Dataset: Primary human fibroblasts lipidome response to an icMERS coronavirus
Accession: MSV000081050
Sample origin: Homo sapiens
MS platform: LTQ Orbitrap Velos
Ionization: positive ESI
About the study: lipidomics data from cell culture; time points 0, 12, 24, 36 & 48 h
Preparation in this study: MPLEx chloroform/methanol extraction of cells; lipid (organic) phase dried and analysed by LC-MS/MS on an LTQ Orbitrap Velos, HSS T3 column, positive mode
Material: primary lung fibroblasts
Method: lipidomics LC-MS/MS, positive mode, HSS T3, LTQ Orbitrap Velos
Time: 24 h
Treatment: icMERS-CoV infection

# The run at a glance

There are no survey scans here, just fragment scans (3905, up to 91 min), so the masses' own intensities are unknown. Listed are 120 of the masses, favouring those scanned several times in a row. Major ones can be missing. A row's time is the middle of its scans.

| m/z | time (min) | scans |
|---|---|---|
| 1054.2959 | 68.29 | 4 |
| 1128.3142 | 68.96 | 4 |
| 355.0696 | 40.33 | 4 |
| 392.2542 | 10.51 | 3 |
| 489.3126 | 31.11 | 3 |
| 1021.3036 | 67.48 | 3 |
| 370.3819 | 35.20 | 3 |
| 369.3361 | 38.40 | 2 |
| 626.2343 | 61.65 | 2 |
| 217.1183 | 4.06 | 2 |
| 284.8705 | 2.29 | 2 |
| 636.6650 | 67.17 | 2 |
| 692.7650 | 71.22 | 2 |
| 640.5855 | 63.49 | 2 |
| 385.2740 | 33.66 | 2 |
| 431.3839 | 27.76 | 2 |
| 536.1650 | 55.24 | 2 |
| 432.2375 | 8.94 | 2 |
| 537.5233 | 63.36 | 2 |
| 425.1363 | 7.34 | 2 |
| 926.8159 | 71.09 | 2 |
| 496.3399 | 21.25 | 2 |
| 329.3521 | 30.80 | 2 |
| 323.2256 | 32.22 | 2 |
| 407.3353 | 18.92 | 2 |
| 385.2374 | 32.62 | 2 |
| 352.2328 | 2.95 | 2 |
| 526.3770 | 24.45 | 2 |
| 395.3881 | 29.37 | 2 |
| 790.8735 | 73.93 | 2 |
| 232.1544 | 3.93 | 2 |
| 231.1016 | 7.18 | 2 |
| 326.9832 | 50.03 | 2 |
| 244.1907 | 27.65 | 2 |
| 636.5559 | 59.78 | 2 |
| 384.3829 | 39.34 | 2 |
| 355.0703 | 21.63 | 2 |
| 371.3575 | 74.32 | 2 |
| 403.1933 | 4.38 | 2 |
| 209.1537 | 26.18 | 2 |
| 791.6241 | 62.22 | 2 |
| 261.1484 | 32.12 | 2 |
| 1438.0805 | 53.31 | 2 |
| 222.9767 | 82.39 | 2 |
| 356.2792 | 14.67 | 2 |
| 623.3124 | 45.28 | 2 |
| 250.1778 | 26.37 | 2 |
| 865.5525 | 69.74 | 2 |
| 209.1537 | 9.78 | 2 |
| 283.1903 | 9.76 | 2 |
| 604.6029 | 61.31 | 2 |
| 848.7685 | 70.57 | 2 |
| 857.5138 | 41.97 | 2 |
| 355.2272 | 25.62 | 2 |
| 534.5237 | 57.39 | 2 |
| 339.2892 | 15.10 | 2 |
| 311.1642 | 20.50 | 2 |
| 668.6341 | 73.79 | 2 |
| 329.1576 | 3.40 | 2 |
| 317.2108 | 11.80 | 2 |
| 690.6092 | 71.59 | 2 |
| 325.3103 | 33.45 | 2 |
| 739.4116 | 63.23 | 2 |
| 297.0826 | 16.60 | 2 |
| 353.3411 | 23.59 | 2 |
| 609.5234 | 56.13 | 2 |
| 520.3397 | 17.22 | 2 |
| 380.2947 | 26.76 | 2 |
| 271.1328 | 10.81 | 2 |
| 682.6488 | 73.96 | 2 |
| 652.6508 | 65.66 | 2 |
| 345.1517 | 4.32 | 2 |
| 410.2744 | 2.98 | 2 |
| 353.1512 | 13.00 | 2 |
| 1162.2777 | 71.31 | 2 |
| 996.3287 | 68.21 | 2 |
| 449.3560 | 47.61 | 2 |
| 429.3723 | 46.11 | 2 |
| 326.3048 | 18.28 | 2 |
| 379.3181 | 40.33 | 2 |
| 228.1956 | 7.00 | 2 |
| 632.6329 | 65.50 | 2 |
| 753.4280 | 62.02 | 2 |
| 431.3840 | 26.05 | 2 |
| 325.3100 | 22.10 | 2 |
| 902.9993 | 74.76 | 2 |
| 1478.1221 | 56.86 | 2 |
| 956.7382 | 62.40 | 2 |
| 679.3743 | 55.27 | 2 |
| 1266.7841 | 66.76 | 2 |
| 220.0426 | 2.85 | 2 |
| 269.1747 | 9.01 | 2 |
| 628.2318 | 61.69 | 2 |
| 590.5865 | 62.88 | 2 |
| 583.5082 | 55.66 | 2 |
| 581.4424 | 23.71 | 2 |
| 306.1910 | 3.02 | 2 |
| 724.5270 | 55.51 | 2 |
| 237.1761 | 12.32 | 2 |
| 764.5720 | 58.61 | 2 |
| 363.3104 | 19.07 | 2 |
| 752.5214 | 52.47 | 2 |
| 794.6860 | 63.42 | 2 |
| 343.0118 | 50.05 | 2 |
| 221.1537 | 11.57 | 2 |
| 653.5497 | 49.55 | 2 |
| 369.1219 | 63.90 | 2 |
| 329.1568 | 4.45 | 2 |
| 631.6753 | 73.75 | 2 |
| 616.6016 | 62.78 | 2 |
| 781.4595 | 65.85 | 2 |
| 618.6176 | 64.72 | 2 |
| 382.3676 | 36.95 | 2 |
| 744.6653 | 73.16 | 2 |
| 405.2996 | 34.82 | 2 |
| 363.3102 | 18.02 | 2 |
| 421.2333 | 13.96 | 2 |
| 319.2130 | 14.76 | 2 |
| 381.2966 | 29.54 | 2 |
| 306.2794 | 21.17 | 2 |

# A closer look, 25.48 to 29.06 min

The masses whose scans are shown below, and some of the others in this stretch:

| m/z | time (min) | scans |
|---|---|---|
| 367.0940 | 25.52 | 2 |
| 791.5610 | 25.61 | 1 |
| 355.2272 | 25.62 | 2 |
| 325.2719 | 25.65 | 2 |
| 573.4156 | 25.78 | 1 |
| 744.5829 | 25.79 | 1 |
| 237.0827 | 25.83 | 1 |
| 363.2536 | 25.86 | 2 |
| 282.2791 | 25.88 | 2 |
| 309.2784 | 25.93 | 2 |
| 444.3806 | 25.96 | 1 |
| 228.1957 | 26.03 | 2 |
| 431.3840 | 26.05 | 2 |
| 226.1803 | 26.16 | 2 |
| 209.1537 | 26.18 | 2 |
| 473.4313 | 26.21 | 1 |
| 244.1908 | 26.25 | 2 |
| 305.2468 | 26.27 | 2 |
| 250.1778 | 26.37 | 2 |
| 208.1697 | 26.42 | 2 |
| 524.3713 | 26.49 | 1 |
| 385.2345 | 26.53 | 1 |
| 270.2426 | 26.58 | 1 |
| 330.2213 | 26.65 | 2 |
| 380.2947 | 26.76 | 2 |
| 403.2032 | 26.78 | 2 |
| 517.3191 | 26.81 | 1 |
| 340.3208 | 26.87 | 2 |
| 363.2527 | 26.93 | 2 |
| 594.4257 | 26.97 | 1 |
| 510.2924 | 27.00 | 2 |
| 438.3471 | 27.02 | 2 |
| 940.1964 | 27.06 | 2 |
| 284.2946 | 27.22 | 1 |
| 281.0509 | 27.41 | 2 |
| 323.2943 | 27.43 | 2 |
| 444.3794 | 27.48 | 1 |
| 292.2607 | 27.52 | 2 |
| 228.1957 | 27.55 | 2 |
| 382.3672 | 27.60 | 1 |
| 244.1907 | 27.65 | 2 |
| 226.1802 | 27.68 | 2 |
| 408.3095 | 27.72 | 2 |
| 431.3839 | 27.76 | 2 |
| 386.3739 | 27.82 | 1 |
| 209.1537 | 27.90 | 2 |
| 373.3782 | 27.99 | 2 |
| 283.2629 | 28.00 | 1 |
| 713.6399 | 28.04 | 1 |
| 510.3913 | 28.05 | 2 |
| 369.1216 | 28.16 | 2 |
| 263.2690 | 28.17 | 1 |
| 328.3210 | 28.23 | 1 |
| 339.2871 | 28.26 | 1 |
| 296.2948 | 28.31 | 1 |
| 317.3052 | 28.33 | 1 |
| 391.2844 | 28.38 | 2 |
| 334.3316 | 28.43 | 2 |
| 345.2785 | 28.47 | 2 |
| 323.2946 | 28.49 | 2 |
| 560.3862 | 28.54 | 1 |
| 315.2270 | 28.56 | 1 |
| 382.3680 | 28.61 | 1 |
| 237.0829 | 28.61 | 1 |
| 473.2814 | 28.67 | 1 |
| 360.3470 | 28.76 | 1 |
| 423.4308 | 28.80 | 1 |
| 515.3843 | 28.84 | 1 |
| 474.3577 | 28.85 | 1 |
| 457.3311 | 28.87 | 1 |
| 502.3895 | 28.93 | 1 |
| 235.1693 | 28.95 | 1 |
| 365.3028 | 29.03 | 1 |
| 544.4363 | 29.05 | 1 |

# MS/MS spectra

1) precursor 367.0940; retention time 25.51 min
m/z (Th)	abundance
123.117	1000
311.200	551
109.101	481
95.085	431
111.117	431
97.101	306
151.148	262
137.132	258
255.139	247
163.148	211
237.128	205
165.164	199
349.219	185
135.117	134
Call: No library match. No formula scored well. Small ions: 163.148 C12H19+, 151.148 C11H19+, 137.132 C10H17+, 135.117 C10H15+, 123.117 C9H15+, 111.117 C8H15+, 109.101 C8H13+, 97.101 C7H13+, 95.085 C7H11+.

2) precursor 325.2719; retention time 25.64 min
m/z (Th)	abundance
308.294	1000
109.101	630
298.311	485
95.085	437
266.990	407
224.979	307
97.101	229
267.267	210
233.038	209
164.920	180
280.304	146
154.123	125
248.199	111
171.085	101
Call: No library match. No formula scored well. Small ions: 109.101 C8H13+, 97.101 C7H13+, 95.085 C7H11+.

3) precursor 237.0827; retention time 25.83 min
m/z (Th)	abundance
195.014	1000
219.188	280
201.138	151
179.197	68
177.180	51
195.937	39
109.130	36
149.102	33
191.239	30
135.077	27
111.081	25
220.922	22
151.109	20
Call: Reads as inorganic or metal-containing ion. A better scan would help confirm this.

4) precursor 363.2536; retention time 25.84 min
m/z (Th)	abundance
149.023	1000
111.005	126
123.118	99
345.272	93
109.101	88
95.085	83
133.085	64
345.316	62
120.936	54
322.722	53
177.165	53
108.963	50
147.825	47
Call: Likely formula C22H34O4 ([M+H]+, ion C22H35O4+). A better scan would help confirm this.
Peaks:
- 177.165: C13H21+
- 149.023: C8H5O3+
- 123.118: C9H15+
- 109.101: C8H13+
- 95.085: C7H11+

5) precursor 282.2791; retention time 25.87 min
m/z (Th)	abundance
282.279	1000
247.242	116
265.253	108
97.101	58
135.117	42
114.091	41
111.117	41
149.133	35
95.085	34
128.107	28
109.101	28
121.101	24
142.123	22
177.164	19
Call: A weak lead: FA 18:1 amide, C18H35NO, [M+H]+.
Peaks:
- 282.279: C18H36NO+ precursor
- 265.253: C18H33O+ (loss of NH3)
- 247.242: C18H31+ (loss of H2O + NH3)
- 149.133: C11H17+
- 142.123: C8H16NO+
- 135.117: C10H15+
- 128.107: C7H14NO+
- 121.101: C9H13+
- 114.091: C6H12NO+
- 111.117: C8H15+
- 109.101: C8H13+
- 97.101: C7H13+
- 95.085: C7H11+

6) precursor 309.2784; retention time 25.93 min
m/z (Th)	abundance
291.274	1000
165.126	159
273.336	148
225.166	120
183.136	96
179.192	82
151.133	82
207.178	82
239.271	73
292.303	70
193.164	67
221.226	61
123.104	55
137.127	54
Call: Ion formula probably C20H37O2+. Some main peaks are unassigned, so the spectrum may be mixed.

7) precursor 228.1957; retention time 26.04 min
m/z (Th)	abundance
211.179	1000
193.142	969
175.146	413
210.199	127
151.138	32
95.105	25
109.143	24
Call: The ion is C13H26NO2+. A better scan would help confirm this. Some main peaks are unassigned, so the spectrum may be mixed.

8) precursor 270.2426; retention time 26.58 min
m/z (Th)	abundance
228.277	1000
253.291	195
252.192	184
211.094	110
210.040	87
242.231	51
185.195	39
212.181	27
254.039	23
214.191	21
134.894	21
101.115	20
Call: Ion formula probably C16H32NO2+. Some main peaks are unassigned, so the spectrum may be mixed.

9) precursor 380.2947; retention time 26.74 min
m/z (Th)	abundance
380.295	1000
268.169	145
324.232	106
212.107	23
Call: Likely formula C26H37NO ([M+H]+, ion C26H38NO+).
Peaks:
- 380.295: C26H38NO+ precursor
- 324.232: C22H30NO+ (loss of C4H8)
- 268.169: C18H22NO+
- 212.107: C14H14NO+
Structure candidates for C26H37NO [M+H]+, most likely first:
- 2-phenyl-N-(2,4,6-tritert-butylphenyl)acetamide, CC(C)(C)c1cc(C(C)(C)C)c(NC(=O)Cc2ccccc2)c(C(C)(C)C)c1, p=0.22
- Cc1ccc(C(=O)Nc2c(C(C)(C)C)cc(C(C)(C)C)cc2C(C)(C)C)cc1 (in silico), p=0.04
- something else, p=0.74

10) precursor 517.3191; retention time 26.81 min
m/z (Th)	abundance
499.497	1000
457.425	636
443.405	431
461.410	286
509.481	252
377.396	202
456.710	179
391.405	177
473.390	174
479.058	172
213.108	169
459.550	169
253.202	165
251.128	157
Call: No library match. No formula scored well.

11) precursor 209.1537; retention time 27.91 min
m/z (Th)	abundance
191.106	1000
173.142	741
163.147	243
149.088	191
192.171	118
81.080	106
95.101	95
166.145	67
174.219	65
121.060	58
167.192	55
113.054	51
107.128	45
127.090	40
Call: The ion is C13H21O2+. A better scan would help confirm this. Some main peaks are unassigned, so the spectrum may be mixed.

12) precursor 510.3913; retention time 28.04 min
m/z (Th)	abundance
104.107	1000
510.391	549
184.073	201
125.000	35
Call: Probably LPC O-18:0, C26H56NO6P, as [M+H]+.
Peaks:
- 510.391: C26H57NO6P+ precursor
- 184.073: C5H15NO4P+
- 104.107: C5H14NO+

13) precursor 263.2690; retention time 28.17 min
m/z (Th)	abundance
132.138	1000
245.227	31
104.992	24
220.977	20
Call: Ion formula probably C14H35N2O2+.
Peaks:
- 132.138: C7H18NO+

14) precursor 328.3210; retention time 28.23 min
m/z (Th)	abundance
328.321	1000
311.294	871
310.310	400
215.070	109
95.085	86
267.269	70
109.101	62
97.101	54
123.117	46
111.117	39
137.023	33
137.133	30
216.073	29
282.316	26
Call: [M+H]+ of C20H41NO2; probably NAE 18:0, CCCCCCCCCCCCCCCCCC(=O)NCCO or a near isomer. Likely class: Organonitrogen compounds.
Peaks:
- 328.321: C20H42NO2+ precursor
- 311.294: C20H39O2+ (loss of NH3)
- 310.310: C20H40NO+ (loss of H2O)
- 267.269: C18H35O+ (loss of C2H7NO)
- 123.117: C9H15+
- 111.117: C8H15+
- 109.101: C8H13+
- 97.101: C7H13+
- 95.085: C7H11+

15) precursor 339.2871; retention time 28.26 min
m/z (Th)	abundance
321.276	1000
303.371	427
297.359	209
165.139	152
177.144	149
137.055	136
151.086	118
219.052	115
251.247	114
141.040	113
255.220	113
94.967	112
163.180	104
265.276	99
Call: Ion formula probably C19H40NaO3+. Another ion of the same compound would help confirm this.

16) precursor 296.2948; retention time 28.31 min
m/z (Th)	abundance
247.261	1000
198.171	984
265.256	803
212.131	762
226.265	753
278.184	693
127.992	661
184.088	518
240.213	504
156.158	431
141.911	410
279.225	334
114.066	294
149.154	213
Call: The ion is C19H38NO+. A better scan would help confirm this. Some main peaks are unassigned, so the spectrum may be mixed.

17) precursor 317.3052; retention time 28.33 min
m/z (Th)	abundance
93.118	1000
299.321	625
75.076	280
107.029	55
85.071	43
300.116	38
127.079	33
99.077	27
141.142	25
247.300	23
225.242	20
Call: The ion is C19H41O3+. A better scan would help confirm this. Some main peaks are unassigned, so the spectrum may be mixed.

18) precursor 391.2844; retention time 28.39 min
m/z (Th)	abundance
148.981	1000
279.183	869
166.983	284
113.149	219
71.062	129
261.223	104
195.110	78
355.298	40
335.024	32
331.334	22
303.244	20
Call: Ion formula probably C24H39O4+. A better scan would help confirm this. Some main peaks are unassigned, so the spectrum may be mixed.

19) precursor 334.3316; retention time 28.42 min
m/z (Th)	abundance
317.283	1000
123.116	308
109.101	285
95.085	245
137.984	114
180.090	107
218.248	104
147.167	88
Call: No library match. No formula scored well. Small ions: 123.116 C9H15+, 109.101 C8H13+, 95.085 C7H11+.

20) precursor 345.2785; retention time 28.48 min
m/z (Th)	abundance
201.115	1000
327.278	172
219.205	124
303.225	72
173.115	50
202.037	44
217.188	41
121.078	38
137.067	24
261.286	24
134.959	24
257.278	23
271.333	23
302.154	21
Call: The ion is C23H37O2+. A better scan would help confirm this. Some main peaks are unassigned, so the spectrum may be mixed.

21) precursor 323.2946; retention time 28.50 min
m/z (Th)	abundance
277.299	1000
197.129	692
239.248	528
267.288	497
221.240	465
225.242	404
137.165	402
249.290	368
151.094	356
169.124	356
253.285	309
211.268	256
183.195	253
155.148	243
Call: The ion is C21H39O2+. A better scan would help confirm this. Some main peaks are unassigned, so the spectrum may be mixed.

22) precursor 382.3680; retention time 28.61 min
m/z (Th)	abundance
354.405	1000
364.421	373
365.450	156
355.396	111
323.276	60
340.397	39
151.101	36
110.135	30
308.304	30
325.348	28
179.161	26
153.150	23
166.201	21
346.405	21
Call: Ion formula probably C24H48NO2+. Some main peaks are unassigned, so the spectrum may be mixed.

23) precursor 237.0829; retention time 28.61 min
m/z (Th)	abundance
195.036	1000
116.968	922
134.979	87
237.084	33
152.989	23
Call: Reads as inorganic or metal-containing ion.

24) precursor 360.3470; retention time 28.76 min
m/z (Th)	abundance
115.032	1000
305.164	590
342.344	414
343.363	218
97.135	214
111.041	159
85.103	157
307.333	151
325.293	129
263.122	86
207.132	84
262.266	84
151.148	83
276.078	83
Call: Ion formula probably C21H46NO3+. Some main peaks are unassigned, so the spectrum may be mixed.

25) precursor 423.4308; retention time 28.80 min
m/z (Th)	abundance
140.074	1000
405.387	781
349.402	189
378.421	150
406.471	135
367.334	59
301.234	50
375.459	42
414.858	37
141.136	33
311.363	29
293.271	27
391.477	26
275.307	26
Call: Ion formula probably C27H55N2O+. A better scan would help confirm this. Some main peaks are unassigned, so the spectrum may be mixed.

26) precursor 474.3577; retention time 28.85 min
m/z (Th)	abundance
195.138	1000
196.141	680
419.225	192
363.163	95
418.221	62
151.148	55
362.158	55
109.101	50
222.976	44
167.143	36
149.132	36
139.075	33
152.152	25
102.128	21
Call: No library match. No formula scored well. Small ions: 151.148 C11H19+, 109.101 C8H13+.

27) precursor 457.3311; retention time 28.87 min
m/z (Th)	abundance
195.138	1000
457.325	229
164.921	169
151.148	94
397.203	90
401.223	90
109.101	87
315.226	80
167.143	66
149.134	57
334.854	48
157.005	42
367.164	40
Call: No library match. Ranked ion formulas (unconfirmed): C29H45O4+, score 0.50. Small ions: 167.143 C11H19O+, 151.148 C11H19+, 109.101 C8H13+.

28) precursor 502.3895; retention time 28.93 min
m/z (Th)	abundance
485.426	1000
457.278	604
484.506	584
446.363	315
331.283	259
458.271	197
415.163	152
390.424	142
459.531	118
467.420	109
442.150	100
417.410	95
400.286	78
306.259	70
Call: Ion formula probably C31H52NO4+. A better scan would help confirm this. Some main peaks are unassigned, so the spectrum may be mixed.

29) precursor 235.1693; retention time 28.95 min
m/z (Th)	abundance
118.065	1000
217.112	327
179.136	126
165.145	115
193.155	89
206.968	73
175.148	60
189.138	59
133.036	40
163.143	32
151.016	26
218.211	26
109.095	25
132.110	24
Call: Ion formula probably C15H23O2+. The call may need more than this one scan. Some main peaks are unassigned, so the spectrum may be mixed.

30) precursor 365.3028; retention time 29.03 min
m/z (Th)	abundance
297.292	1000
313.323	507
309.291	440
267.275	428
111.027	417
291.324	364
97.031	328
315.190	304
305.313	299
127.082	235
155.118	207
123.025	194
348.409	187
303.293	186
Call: Ion formula probably C21H42NaO3+. Another ion of the same compound would help confirm this. Some main peaks are unassigned, so the spectrum may be mixed.

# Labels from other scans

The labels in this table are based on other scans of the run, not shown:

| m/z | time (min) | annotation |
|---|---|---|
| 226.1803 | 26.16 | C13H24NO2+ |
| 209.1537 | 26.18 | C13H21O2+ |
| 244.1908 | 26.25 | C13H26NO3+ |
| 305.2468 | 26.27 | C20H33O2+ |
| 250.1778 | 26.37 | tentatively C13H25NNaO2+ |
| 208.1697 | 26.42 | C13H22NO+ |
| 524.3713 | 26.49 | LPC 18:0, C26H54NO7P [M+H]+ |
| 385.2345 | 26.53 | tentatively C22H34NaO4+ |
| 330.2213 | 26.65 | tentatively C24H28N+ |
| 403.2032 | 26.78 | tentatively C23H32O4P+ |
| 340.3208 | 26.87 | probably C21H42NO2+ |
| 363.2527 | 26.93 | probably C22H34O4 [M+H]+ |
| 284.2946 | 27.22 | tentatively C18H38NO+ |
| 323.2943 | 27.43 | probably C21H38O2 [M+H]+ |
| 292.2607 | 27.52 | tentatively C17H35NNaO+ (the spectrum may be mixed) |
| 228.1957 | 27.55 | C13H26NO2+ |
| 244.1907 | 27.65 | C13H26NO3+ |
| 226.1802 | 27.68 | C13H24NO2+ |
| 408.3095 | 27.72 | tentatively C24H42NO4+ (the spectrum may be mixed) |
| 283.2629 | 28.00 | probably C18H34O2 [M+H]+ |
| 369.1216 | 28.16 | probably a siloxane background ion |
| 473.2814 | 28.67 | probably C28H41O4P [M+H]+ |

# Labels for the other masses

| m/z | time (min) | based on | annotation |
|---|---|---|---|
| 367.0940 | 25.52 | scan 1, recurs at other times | no label (perhaps background, or a peak's tail) |
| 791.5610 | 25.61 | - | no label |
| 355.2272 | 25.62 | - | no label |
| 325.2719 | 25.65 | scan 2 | no label |
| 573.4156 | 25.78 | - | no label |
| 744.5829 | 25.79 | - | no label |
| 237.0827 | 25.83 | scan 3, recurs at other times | probably an inorganic or metal-containing ion (perhaps background, or a peak's tail) |
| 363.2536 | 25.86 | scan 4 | probably C22H34O4 [M+H]+ |
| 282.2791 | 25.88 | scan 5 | tentatively FA 18:1 amide, C18H35NO [M+H]+, usually a lab contaminant |
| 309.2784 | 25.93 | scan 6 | tentatively C20H37O2+ (the spectrum may be mixed) |
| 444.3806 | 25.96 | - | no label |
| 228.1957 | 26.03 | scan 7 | probably C13H26NO2+ (the spectrum may be mixed) |
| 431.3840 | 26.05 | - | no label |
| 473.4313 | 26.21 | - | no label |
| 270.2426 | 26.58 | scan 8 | tentatively C16H32NO2+ (the spectrum may be mixed) |
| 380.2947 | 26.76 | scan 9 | probably C26H37NO [M+H]+ |
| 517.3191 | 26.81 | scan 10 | no label |
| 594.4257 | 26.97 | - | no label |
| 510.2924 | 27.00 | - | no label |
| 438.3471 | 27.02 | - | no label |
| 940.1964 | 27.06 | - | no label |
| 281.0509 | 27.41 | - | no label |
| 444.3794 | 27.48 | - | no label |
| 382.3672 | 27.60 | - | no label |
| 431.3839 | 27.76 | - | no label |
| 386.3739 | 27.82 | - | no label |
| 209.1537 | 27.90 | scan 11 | probably C13H21O2+ (the spectrum may be mixed) |
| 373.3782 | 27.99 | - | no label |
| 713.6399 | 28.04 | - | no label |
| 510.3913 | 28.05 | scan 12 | likely LPC O-18:0, C26H56NO6P [M+H]+ |
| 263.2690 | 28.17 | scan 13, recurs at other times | tentatively C14H35N2O2+ (perhaps background, or a peak's tail) |
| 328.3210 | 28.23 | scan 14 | likely NAE 18:0 or an isomer, C20H41NO2 [M+H]+ |
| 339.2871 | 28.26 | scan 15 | tentatively C19H40NaO3+ |
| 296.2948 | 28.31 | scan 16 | probably C19H38NO+ (the spectrum may be mixed) |
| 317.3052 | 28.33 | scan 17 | probably C19H41O3+ (the spectrum may be mixed) |
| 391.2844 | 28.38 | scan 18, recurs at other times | tentatively C24H39O4+ (the spectrum may be mixed) (perhaps background, or a peak's tail) |
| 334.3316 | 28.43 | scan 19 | no label |
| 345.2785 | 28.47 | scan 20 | probably C23H37O2+ (the spectrum may be mixed) |
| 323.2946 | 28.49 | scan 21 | probably C21H39O2+ (the spectrum may be mixed) |
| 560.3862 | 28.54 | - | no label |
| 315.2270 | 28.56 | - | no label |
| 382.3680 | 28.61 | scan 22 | tentatively C24H48NO2+ (the spectrum may be mixed) |
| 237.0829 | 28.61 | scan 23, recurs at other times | probably an inorganic or metal-containing ion (perhaps background, or a peak's tail) |
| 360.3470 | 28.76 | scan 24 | tentatively C21H46NO3+ (the spectrum may be mixed) |
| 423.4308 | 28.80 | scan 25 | tentatively C27H55N2O+ (the spectrum may be mixed) |
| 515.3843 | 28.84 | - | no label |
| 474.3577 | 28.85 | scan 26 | no label |
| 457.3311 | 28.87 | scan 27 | no label |
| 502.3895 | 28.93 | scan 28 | tentatively C31H52NO4+ (the spectrum may be mixed) |
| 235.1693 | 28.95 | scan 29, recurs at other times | tentatively C15H23O2+ (the spectrum may be mixed) (perhaps background, or a peak's tail) |
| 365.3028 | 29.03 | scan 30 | tentatively C21H42NaO3+ (the spectrum may be mixed) |
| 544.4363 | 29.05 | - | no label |